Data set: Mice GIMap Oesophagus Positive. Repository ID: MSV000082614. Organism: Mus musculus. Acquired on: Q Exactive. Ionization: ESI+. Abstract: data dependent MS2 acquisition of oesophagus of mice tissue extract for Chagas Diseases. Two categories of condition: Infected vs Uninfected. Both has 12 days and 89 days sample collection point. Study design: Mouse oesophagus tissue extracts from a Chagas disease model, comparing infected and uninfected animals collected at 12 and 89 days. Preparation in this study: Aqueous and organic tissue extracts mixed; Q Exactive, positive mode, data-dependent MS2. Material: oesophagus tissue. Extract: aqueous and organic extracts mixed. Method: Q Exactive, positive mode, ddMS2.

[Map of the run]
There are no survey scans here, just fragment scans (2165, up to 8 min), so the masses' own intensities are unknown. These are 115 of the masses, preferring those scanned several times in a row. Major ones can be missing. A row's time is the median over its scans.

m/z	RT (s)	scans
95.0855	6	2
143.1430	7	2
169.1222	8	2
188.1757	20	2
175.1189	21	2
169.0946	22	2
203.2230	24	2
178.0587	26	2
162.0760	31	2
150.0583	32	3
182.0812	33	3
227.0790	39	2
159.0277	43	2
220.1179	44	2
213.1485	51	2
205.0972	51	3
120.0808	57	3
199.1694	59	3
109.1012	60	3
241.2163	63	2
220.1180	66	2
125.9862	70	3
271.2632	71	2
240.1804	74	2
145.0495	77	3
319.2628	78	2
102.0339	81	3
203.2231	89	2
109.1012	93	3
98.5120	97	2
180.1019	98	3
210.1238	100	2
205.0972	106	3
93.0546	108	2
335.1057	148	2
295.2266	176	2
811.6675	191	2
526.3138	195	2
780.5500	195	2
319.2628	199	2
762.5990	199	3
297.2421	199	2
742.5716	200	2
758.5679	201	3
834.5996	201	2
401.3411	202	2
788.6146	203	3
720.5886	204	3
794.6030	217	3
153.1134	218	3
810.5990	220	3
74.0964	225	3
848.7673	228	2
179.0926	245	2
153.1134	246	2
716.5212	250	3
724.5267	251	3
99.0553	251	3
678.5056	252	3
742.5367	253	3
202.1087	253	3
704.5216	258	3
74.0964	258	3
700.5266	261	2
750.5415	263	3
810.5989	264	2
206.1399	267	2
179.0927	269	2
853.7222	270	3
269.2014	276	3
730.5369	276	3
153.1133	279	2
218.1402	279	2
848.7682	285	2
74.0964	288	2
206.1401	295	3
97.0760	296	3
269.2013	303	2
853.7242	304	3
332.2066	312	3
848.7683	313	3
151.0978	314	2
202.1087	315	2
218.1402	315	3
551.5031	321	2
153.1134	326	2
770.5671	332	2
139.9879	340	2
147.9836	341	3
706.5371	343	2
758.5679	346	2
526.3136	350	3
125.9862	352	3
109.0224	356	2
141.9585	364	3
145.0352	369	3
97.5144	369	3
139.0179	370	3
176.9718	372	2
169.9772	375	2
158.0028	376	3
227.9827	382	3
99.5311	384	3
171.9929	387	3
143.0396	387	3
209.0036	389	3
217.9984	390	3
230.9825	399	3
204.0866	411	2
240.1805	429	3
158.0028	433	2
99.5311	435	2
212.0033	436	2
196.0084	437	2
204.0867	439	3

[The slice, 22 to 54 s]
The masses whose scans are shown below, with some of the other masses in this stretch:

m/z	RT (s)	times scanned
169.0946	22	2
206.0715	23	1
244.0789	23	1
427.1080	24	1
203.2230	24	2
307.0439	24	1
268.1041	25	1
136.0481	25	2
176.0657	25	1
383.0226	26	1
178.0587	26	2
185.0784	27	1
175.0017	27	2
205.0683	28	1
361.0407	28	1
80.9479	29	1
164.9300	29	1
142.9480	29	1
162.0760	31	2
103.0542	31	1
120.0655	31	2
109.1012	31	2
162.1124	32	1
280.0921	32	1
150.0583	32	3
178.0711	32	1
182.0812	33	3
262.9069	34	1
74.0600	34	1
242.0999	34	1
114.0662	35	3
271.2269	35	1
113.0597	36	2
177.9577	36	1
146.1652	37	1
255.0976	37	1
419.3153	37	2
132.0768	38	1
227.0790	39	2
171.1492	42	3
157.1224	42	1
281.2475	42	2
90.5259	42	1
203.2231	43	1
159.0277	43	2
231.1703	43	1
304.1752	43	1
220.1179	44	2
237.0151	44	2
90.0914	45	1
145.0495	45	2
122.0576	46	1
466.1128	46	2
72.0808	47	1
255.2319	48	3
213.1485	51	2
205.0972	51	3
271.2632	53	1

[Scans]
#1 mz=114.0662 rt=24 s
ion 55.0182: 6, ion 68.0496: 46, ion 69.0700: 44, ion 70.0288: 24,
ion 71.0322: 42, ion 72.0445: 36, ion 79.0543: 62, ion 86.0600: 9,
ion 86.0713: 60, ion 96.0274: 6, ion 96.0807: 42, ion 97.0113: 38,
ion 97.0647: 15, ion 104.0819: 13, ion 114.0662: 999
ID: Ion formula C4H8N3O+; adduct and structure open.

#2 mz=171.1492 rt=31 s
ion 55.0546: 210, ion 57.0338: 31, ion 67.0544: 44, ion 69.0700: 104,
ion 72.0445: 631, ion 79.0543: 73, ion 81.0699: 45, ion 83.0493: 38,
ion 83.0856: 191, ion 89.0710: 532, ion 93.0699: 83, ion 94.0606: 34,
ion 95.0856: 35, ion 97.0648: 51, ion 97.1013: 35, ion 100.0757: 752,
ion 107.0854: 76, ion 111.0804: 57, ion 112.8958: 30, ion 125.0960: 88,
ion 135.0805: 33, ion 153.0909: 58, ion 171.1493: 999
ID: Tentatively 3-Cyclohexyl-1,1-dimethylurea, CN(C)C(=O)NC1CCCCC1 or a related isomer (C9H18N2O, [M+H]+). (p = 0.54).
Structure candidates for C9H18N2O [M+H]+, most likely first: 0.43 3-Cyclohexyl-1,1-dimethylurea, CN(C)C(=O)NC1CCCCC1; 0.57 something else
Fragment ions: 55.0546 = C4H7+; 57.0338 = C3H5O+; 67.0544 = C5H7+; 69.0700 = C5H9+; 72.0445 = C3H6NO+ (loss of C6H13N); 79.0543 = C6H7+; 81.0699 = C6H9+ (loss of C3H10N2O); 83.0493 = C5H7O+ (loss of C4H12N2); 83.0856 = C6H11+ (loss of C3H8N2O); 89.0710 = C3H9N2O+ (loss of C6H10); 93.0699 = C7H9+; 95.0856 = C7H11+ (loss of C2H8N2O); 97.0648 = C6H9O+ (loss of C3H10N2); 97.1013 = C7H13+ (loss of C2H6N2O); 100.0757 = C5H10NO+ (loss of C4H9N); 107.0854 = C8H11+; 111.0804 = C7H11O+ (loss of C2H8N2); 125.0960 = C8H13O+ (loss of CH6N2); 171.1493 = C9H19N2O+ precursor

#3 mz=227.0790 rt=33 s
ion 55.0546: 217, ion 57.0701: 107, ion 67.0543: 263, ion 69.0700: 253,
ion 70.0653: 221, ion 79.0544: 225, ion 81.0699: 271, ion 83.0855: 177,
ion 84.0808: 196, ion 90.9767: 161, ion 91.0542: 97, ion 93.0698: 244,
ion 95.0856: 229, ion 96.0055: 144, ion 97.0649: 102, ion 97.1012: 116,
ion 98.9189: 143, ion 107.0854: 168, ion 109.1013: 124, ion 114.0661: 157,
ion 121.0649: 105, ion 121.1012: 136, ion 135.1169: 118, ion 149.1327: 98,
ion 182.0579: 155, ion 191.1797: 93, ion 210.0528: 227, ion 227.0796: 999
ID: Likely Tryptophan, NC(Cc1c[nH]c2ccccc12)C(=O)O (C11H12N2O2, [M+Na]+). Another ion of the same compound would help confirm this. (p = 0.74).
Fragment ions: 55.0546 = C4H7+; 57.0701 = C4H9+; 67.0543 = C5H7+; 69.0700 = C5H9+; 70.0653 = C4H8N+; 79.0544 = C6H7+; 81.0699 = C6H9+; 84.0808 = C5H10N+; 91.0542 = C7H7+; 93.0698 = C7H9+; 95.0856 = C7H11+; 96.0055 = C2H3NNaO2+; 97.0649 = C6H9O+; 107.0854 = C8H11+; 121.0649 = C8H9O+; 182.0579 = C10H9NNaO+ (loss of CH3NO); 210.0528 = C11H9NNaO2+ (loss of NH3); 227.0796 = C11H12N2NaO2+ precursor

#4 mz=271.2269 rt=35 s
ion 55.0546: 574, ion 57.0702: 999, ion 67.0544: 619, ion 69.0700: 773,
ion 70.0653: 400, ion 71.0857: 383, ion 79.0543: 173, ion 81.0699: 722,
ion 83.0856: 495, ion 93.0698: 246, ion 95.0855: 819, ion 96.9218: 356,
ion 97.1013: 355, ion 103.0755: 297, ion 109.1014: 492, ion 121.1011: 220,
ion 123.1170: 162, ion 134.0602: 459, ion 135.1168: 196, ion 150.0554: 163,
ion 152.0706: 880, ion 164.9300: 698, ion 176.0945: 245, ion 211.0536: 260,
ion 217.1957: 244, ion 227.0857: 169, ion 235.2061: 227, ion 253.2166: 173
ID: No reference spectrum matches. Formula: undetermined. Mass differences fit H2O to 253.2166, 2 H2O to 235.2061, 3 H2O to 217.1957. Fragments with one fitting formula: 123.1170 C9H15+, 109.1014 C8H13+, 103.0755 C5H11O2+, 97.1013 C7H13+, 95.0855 C7H11+, 83.0856 C6H11+, 81.0699 C6H9+, 71.0857 C5H11+, 70.0653 C4H8N+, 69.0700 C5H9+, 67.0544 C5H7+, 57.0702 C4H9+, 55.0546 C4H7+.

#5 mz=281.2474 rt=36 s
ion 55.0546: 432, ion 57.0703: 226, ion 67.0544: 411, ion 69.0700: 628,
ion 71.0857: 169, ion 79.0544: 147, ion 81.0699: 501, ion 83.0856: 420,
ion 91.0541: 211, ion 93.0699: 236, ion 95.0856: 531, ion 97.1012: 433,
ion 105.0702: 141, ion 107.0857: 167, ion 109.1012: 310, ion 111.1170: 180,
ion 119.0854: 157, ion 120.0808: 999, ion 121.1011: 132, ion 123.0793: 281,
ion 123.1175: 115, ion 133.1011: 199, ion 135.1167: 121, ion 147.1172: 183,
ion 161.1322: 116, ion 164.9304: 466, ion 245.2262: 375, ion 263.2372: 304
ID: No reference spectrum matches. Formula: undetermined. Mass differences fit H2O to 263.2372, 2 H2O to 245.2262. Fragments with one fitting formula: 135.1167 C10H15+, 121.1011 C9H13+, 111.1170 C8H15+, 109.1012 C8H13+, 107.0857 C8H11+, 97.1012 C7H13+, 95.0856 C7H11+, 93.0699 C7H9+, 83.0856 C6H11+, 81.0699 C6H9+, 79.0544 C6H7+, 71.0857 C5H11+, 69.0700 C5H9+, 67.0544 C5H7+, 57.0703 C4H9+, 55.0546 C4H7+.

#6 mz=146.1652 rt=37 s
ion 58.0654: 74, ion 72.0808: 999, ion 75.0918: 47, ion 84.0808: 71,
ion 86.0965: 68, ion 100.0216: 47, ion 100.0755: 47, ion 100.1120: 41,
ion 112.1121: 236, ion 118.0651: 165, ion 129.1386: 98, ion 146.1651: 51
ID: Best structure, with high confidence: spermidine, NCCCCNCCCN (C7H19N3, [M+H]+). (p = 0.98). Class: Organonitrogen compounds.
Structure candidates for C7H19N3 [M+H]+, most likely first: 0.98 spermidine, NCCCCNCCCN; 0.02 something else
Fragment ions: 58.0654 = C3H8N+ (loss of C4H12N2); 72.0808 = C4H10N+ (piece *CCCCN); 75.0918 = C3H11N2+ (loss of C4H9N); 86.0965 = C5H12N+ (loss of C2H8N2); 100.1120 = C6H14N+ (loss of CH6N2); 129.1386 = C7H17N2+ (loss of NH3); 146.1651 = C7H20N3+ precursor

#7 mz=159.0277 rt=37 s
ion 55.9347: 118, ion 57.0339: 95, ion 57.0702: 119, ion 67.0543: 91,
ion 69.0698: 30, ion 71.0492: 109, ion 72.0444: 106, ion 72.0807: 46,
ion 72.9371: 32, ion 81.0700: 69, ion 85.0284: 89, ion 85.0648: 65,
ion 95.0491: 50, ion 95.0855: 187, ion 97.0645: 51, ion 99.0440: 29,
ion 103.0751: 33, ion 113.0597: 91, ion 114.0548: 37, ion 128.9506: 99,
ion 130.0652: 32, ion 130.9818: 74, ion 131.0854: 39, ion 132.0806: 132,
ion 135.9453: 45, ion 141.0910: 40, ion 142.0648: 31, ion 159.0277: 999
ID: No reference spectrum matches. Formula: undetermined. Mass differences fit C2H2O3 to 85.0284. Fragments with one fitting formula: 99.0440 C5H7O2+, 85.0284 C4H5O2+, 71.0492 C4H7O+, 57.0339 C3H5O+.

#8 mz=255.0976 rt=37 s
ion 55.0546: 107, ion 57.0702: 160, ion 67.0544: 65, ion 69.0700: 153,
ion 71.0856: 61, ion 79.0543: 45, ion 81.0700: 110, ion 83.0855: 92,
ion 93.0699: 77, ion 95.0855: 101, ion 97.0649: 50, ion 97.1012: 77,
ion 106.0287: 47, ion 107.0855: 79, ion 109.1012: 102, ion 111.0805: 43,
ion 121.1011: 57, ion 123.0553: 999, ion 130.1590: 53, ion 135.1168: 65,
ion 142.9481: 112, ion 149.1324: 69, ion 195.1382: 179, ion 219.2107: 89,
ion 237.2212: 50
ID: Ion formula probably C11H15N2O5+. (p = 0.89).
Fragment ions: 55.0546 = C4H7+; 57.0702 = C4H9+; 67.0544 = C5H7+; 69.0700 = C5H9+; 71.0856 = C5H11+; 79.0543 = C6H7+; 81.0700 = C6H9+; 83.0855 = C6H11+; 93.0699 = C7H9+; 95.0855 = C7H11+; 97.0649 = C6H9O+; 97.1012 = C7H13+; 106.0287 = C6H4NO+; 107.0855 = C8H11+; 109.1012 = C8H13+; 111.0805 = C7H11O+; 121.1011 = C9H13+; 123.0553 = C6H7N2O+; 135.1168 = C10H15+

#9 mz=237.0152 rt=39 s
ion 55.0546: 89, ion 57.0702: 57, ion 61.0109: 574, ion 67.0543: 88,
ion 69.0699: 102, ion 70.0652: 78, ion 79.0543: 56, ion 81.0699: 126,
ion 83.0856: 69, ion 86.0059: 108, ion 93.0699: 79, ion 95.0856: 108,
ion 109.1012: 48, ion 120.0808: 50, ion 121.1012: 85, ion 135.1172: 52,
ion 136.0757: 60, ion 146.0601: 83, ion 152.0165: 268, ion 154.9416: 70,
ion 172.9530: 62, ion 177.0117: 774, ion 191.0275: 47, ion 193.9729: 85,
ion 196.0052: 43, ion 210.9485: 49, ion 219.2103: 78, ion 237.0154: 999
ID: Likely formula C10H8N2OS2 ([M+H]+, ion C10H9N2OS2+). (p = 0.94). Class: Benzothiazoles.
Structure candidates for C10H8N2OS2 [M+H]+, most likely first: 0.52 2-(4,5-dihydro-1,3-thiazol-2-yl)-1,3-benzothiazol-6-ol, Oc1ccc2nc(C3=NCCS3)sc2c1; 0.04 2-(4,5-dihydro-1,3-thiazol-2-yl)-1,2-benzothiazol-3-one, O=c1c2ccccc2sn1C1=NCCS1; 0.04 2-(4,5-dihydro-1,3-thiazol-2-yl)-1,3-benzothiazol-4-ol, Oc1cccc2sc(C3=NCCS3)nc12; 0.40 something else
Fragment ions: 61.0109 = C2H5S+; 79.0543 = C6H7+; 86.0059 = C3H4NS+; 146.0601 = C9H8NO+ (loss of CHNS2); 152.0165 = C7H6NOS+ (loss of C3H3NS); 177.0117 = C8H5N2OS+ (loss of C2H4S); 191.0275 = C9H7N2OS+ (loss of CH2S); 237.0154 = C10H9N2OS2+ precursor

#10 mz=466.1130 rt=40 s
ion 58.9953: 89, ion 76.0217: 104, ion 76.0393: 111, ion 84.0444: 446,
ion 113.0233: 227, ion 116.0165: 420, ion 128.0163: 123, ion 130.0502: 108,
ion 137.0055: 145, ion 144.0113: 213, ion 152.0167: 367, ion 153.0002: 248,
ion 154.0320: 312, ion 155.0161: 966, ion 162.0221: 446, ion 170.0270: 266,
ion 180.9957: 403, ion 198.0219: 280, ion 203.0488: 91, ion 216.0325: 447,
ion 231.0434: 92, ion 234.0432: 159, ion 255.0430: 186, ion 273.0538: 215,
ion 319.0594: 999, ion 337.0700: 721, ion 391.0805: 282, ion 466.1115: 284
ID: Likely formula C16H23N3O11S ([M+H]+, ion C16H24N3O11S+). (p = 0.86). Class: Carboxylic acids and derivatives.
Fragment ions: 58.9953 = C2H3S+; 76.0217 = C2H6NS+; 76.0393 = C2H6NO2+; 84.0444 = C4H6NO+; 113.0233 = C5H5O3+; 116.0165 = C4H6NOS+; 128.0163 = C5H6NOS+; 130.0502 = C5H8NO3+; 137.0055 = C7H5OS+; 144.0113 = C5H6NO2S+; 152.0167 = C7H6NOS+; 153.0002 = C7H5O2S+; 154.0320 = C7H8NOS+; 155.0161 = C7H7O2S+; 162.0221 = C5H8NO3S+; 170.0270 = C7H8NO2S+; 180.9957 = C8H5O3S+; 198.0219 = C8H8NO3S+; 216.0325 = C8H10NO4S+; 234.0432 = C8H12NO5S+; 255.0430 = C10H11N2O4S+; 273.0538 = C10H13N2O5S+; 319.0594 = C11H15N2O7S+; 337.0700 = C11H17N2O8S+; 391.0805 = C14H19N2O9S+ (loss of C2H5NO2); 466.1115 = C16H24N3O11S+ precursor

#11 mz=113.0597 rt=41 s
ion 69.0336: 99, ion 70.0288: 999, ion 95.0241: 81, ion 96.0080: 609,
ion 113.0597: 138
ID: Ion formula C6H9O2+; adduct and structure open. This scan alone may not settle the call.

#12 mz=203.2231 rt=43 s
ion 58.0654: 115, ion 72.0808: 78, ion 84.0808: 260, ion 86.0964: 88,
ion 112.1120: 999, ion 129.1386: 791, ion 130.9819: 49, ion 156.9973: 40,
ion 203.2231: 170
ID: Spermine, C10H26N4, [M+H]+, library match (level 2). SMILES NCCCNCCCCNCCCN. Class: Organonitrogen compounds.
Fragment ions: 58.0654 = C3H8N+; 72.0808 = C4H10N+; 84.0808 = C5H10N+; 129.1386 = C7H17N2+ (piece *CCCCNCCCN); 203.2231 = C10H27N4+ precursor

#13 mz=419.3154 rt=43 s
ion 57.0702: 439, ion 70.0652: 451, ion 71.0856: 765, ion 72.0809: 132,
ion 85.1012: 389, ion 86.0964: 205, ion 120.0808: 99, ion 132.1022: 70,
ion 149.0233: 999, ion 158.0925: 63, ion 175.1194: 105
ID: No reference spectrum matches. Formula: undetermined. Fragments with one fitting formula: 158.0925 C6H12N3O2+, 132.1022 C6H14NO2+, 120.0808 C8H10N+, 86.0964 C5H12N+, 85.1012 C6H13+, 72.0809 C4H10N+, 71.0856 C5H11+, 70.0652 C4H8N+, 57.0702 C4H9+.

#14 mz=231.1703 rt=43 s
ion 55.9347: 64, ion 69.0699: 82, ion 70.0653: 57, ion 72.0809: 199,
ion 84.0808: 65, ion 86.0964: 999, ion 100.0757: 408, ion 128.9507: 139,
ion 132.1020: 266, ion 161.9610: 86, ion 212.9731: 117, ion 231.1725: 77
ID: Likely formula C11H22N2O3 ([M+H]+, ion C11H23N2O3+). (p = 0.95). Class: Carboxylic acids and derivatives.
Structure candidates for C11H22N2O3 [M+H]+, most likely first: 0.10 2-(5-aminopentanoylamino)-4-methylpentanoic acid, CC(C)CC(NC(=O)CCCCN)C(=O)O; 0.06 3-methyl-2-[4-(methylamino)butanoylamino]pentanoic acid, CCC(C)C(NC(=O)CCCNC)C(=O)O; 0.03 4-methyl-2-[4-(methylamino)butanoylamino]pentanoic acid, CNCCCC(=O)NC(CC(C)C)C(=O)O; 0.81 something else
Fragment ions: 69.0699 = C5H9+; 70.0653 = C4H8N+; 72.0809 = C4H10N+; 84.0808 = C5H10N+; 86.0964 = C5H12N+; 100.0757 = C5H10NO+; 132.1020 = C6H14NO2+ (loss of C5H9NO); 231.1725 = C11H23N2O3+ precursor

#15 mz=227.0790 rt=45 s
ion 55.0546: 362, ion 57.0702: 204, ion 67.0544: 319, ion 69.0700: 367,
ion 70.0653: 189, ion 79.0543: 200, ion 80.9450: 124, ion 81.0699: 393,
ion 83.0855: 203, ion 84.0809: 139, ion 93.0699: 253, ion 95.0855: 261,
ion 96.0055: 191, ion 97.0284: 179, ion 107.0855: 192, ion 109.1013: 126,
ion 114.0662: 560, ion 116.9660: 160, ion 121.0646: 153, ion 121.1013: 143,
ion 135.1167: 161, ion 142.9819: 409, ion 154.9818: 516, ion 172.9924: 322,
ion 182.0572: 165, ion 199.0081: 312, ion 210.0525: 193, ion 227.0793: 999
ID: Ion formula probably C11H12N2NaO2+. Another ion of the same compound would help confirm this. (p = 0.89).
Fragment ions: 55.0546 = C4H7+; 57.0702 = C4H9+; 67.0544 = C5H7+; 69.0700 = C5H9+; 70.0653 = C4H8N+; 79.0543 = C6H7+; 81.0699 = C6H9+; 84.0809 = C5H10N+; 93.0699 = C7H9+; 95.0855 = C7H11+; 96.0055 = C2H3NNaO2+; 97.0284 = C5H5O2+; 107.0855 = C8H11+; 121.0646 = C8H9O+; 182.0572 = C10H9NNaO+ (loss of CH3NO); 210.0525 = C11H9NNaO2+ (loss of NH3); 227.0793 = C11H12N2NaO2+ precursor

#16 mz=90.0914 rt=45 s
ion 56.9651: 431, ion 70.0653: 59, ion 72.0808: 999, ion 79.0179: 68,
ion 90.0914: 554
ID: Tentatively Dimethylethanolamine, CN(C)CCO or a related isomer (C4H11NO, [M+H]+). (p = 0.51). Class: Organonitrogen compounds.
Structure candidates for C4H11NO [M+H]+, most likely first: 0.49 Dimethylethanolamine, CN(C)CCO; 0.51 something else
Fragment ions: 72.0808 = C4H10N+ (loss of H2O); 90.0914 = C4H12NO+ precursor

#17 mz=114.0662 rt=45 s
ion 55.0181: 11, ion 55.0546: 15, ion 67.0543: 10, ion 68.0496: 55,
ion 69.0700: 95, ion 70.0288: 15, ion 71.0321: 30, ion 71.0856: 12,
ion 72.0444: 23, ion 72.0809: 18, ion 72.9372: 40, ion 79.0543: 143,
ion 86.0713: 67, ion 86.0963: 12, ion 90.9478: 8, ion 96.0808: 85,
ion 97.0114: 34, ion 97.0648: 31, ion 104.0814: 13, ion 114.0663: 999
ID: Ion formula C4H8N3O+; adduct and structure open.

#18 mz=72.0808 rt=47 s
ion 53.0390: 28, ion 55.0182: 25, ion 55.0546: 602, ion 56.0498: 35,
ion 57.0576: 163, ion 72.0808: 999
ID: Ion formula C4H10N+; adduct and structure open. (p = 1.00).
Fragment ions: 55.0546 = C4H7+ (loss of NH3); 56.0498 = C3H6N+ (loss of CH4); 72.0808 = C4H10N+ precursor

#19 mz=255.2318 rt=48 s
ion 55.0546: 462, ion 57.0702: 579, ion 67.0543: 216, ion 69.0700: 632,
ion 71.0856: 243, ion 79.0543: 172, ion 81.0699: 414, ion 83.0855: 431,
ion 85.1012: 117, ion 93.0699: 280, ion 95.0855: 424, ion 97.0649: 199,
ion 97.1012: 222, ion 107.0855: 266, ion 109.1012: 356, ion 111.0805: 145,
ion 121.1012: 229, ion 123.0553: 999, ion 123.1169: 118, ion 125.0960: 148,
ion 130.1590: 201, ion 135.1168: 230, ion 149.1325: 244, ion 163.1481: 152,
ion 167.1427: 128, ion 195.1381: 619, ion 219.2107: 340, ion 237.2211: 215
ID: Ion formula C16H31O2+; adduct and structure open. (p = 1.00). Class: Fatty Acyls.
Fragment ions: 55.0546 = C4H7+; 57.0702 = C4H9+; 67.0543 = C5H7+; 69.0700 = C5H9+; 71.0856 = C5H11+; 79.0543 = C6H7+; 81.0699 = C6H9+; 83.0855 = C6H11+; 85.1012 = C6H13+; 93.0699 = C7H9+; 95.0855 = C7H11+; 97.0649 = C6H9O+; 97.1012 = C7H13+; 107.0855 = C8H11+; 109.1012 = C8H13+; 111.0805 = C7H11O+; 121.1012 = C9H13+; 123.1169 = C9H15+; 125.0960 = C8H13O+; 135.1168 = C10H15+; 167.1427 = C11H19O+ (loss of C5H12O); 219.2107 = C16H27+ (loss of 2 H2O); 237.2211 = C16H29O+ (loss of H2O)

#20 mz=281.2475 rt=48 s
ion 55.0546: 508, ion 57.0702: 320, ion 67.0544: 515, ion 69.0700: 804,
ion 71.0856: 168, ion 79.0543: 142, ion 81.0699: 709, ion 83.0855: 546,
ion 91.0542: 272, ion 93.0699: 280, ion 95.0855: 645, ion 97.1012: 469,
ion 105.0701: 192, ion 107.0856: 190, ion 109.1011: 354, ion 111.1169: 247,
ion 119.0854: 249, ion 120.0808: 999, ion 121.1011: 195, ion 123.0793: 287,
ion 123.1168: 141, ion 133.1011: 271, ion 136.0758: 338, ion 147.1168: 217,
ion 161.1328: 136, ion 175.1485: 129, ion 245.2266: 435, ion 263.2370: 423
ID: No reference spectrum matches. Formula: undetermined. Mass differences fit H2O to 263.2370, 2 H2O to 245.2266. Fragments with one fitting formula: 123.1168 C9H15+, 121.1011 C9H13+, 111.1169 C8H15+, 109.1011 C8H13+, 107.0856 C8H11+, 97.1012 C7H13+, 95.0855 C7H11+, 93.0699 C7H9+, 83.0855 C6H11+, 81.0699 C6H9+, 79.0543 C6H7+, 71.0856 C5H11+, 69.0700 C5H9+, 67.0544 C5H7+, 57.0702 C4H9+, 55.0546 C4H7+.

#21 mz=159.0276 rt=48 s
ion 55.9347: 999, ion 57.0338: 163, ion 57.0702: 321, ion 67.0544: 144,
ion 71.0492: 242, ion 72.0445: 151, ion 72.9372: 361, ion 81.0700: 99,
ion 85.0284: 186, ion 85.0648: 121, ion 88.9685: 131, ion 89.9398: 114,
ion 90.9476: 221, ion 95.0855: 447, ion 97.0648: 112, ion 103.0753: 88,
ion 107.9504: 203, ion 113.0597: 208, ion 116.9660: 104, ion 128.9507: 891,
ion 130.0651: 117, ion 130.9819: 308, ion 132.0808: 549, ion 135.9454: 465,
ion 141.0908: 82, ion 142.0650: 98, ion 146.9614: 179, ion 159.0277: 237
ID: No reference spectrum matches. Formula: undetermined. Mass differences fit C2H2O3 to 85.0284. Fragments with one fitting formula: 85.0284 C4H5O2+, 71.0492 C4H7O+, 57.0338 C3H5O+.

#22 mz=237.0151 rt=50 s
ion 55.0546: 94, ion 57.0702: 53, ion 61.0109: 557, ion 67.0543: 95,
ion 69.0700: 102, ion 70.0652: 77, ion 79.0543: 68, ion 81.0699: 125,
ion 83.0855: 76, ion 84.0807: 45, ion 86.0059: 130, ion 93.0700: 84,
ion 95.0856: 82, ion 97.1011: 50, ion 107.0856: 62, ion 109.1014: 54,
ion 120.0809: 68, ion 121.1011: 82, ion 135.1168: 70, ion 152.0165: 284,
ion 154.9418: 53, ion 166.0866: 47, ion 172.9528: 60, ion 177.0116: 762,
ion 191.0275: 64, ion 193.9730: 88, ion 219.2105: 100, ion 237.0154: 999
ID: Tentatively 2-(4,5-dihydro-1,3-thiazol-2-yl)-1,3-benzothiazol-6-ol, Oc1ccc2nc(C3=NCCS3)sc2c1 (C10H8N2OS2, [M+H]+). (p = 0.50). Class: Benzothiazoles.
Structure candidates for C10H8N2OS2 [M+H]+, most likely first: 0.50 2-(4,5-dihydro-1,3-thiazol-2-yl)-1,3-benzothiazol-6-ol, Oc1ccc2nc(C3=NCCS3)sc2c1; 0.04 2-(4,5-dihydro-1,3-thiazol-2-yl)-1,2-benzothiazol-3-one, O=c1c2ccccc2sn1C1=NCCS1; 0.04 2-(4,5-dihydro-1,3-thiazol-2-yl)-1,3-benzothiazol-4-ol, Oc1cccc2sc(C3=NCCS3)nc12; 0.42 something else
Fragment ions: 61.0109 = C2H5S+; 79.0543 = C6H7+; 86.0059 = C3H4NS+; 152.0165 = C7H6NOS+ (loss of C3H3NS); 177.0116 = C8H5N2OS+ (loss of C2H4S); 191.0275 = C9H7N2OS+ (loss of CH2S); 237.0154 = C10H9N2OS2+ precursor

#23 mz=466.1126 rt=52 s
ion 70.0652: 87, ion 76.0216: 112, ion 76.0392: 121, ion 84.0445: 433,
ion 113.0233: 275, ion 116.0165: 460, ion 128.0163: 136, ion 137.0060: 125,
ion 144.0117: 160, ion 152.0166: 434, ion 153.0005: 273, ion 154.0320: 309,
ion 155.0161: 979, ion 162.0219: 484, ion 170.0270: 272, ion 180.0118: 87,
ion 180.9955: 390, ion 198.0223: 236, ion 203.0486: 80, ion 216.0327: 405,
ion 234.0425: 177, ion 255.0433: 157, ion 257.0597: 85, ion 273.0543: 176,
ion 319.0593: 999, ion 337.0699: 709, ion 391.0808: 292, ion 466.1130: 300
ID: Likely formula C16H23N3O11S ([M+H]+, ion C16H24N3O11S+). (p = 0.86). Class: Carboxylic acids and derivatives.
Fragment ions: 70.0652 = C4H8N+; 76.0216 = C2H6NS+; 76.0392 = C2H6NO2+; 84.0445 = C4H6NO+; 113.0233 = C5H5O3+; 116.0165 = C4H6NOS+; 128.0163 = C5H6NOS+; 137.0060 = C7H5OS+; 144.0117 = C5H6NO2S+; 152.0166 = C7H6NOS+; 153.0005 = C7H5O2S+; 154.0320 = C7H8NOS+; 155.0161 = C7H7O2S+; 162.0219 = C5H8NO3S+; 170.0270 = C7H8NO2S+; 180.0118 = C8H6NO2S+; 180.9955 = C8H5O3S+; 198.0223 = C8H8NO3S+; 216.0327 = C8H10NO4S+; 234.0425 = C8H12NO5S+; 255.0433 = C10H11N2O4S+; 257.0597 = C10H13N2O4S+; 273.0543 = C10H13N2O5S+; 319.0593 = C11H15N2O7S+; 337.0699 = C11H17N2O8S+; 391.0808 = C14H19N2O9S+ (loss of C2H5NO2); 466.1130 = C16H24N3O11S+ precursor

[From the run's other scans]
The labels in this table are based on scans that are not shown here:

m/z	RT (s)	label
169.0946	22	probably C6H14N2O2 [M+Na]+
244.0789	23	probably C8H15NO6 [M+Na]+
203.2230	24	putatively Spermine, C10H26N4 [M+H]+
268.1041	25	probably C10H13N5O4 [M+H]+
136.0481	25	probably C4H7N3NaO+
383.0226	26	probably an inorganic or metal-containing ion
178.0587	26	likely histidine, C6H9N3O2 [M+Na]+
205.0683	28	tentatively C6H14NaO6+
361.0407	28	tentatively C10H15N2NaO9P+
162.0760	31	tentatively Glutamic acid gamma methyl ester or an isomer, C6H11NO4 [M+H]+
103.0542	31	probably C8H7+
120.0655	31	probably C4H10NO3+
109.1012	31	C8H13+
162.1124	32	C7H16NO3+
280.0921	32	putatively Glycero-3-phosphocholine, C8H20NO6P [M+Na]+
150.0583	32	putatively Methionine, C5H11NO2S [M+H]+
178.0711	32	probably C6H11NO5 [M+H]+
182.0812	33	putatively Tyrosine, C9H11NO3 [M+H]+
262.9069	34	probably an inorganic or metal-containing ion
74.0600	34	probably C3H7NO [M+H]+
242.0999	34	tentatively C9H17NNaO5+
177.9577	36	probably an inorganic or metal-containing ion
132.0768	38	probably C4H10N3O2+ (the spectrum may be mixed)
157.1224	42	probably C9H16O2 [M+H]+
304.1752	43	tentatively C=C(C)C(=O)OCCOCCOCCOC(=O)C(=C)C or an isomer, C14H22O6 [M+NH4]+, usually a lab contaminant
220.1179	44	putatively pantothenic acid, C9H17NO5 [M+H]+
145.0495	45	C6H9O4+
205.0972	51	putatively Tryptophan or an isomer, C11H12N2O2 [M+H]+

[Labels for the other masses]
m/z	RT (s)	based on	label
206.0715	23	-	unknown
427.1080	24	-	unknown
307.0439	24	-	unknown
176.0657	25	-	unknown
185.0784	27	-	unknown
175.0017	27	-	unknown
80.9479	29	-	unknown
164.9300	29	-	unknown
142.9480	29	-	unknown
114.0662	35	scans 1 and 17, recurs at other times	probably C4H8N3O+ (perhaps background, or a peak's tail)
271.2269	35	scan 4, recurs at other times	unknown (perhaps background, or a peak's tail)
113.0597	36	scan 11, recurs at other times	probably C6H9O2+ (perhaps background, or a peak's tail)
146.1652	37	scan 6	spermidine, C7H19N3 [M+H]+
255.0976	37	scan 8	tentatively C11H15N2O5+
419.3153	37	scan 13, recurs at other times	unknown (perhaps background, or a peak's tail)
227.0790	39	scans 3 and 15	likely Tryptophan, C11H12N2O2 [M+Na]+
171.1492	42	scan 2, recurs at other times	tentatively 3-Cyclohexyl-1,1-dimethylurea or an isomer, C9H18N2O [M+H]+ (perhaps background, or a peak's tail)
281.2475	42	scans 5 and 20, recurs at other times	unknown (perhaps background, or a peak's tail)
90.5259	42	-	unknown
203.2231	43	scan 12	putatively Spermine, C10H26N4 [M+H]+
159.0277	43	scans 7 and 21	unknown
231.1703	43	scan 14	probably C11H22N2O3 [M+H]+
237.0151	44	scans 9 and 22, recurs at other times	tentatively 2-(4,5-dihydro-1,3-thiazol-2-yl)-1,3-benzothiazol-6-ol, C10H8N2OS2 [M+H]+ (perhaps background, or a peak's tail)
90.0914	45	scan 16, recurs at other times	tentatively Dimethylethanolamine or an isomer, C4H11NO [M+H]+ (perhaps background, or a peak's tail)
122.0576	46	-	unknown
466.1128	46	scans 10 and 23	probably C16H23N3O11S [M+H]+
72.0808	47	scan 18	C4H10N+
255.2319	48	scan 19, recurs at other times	C16H31O2+ (perhaps background, or a peak's tail)
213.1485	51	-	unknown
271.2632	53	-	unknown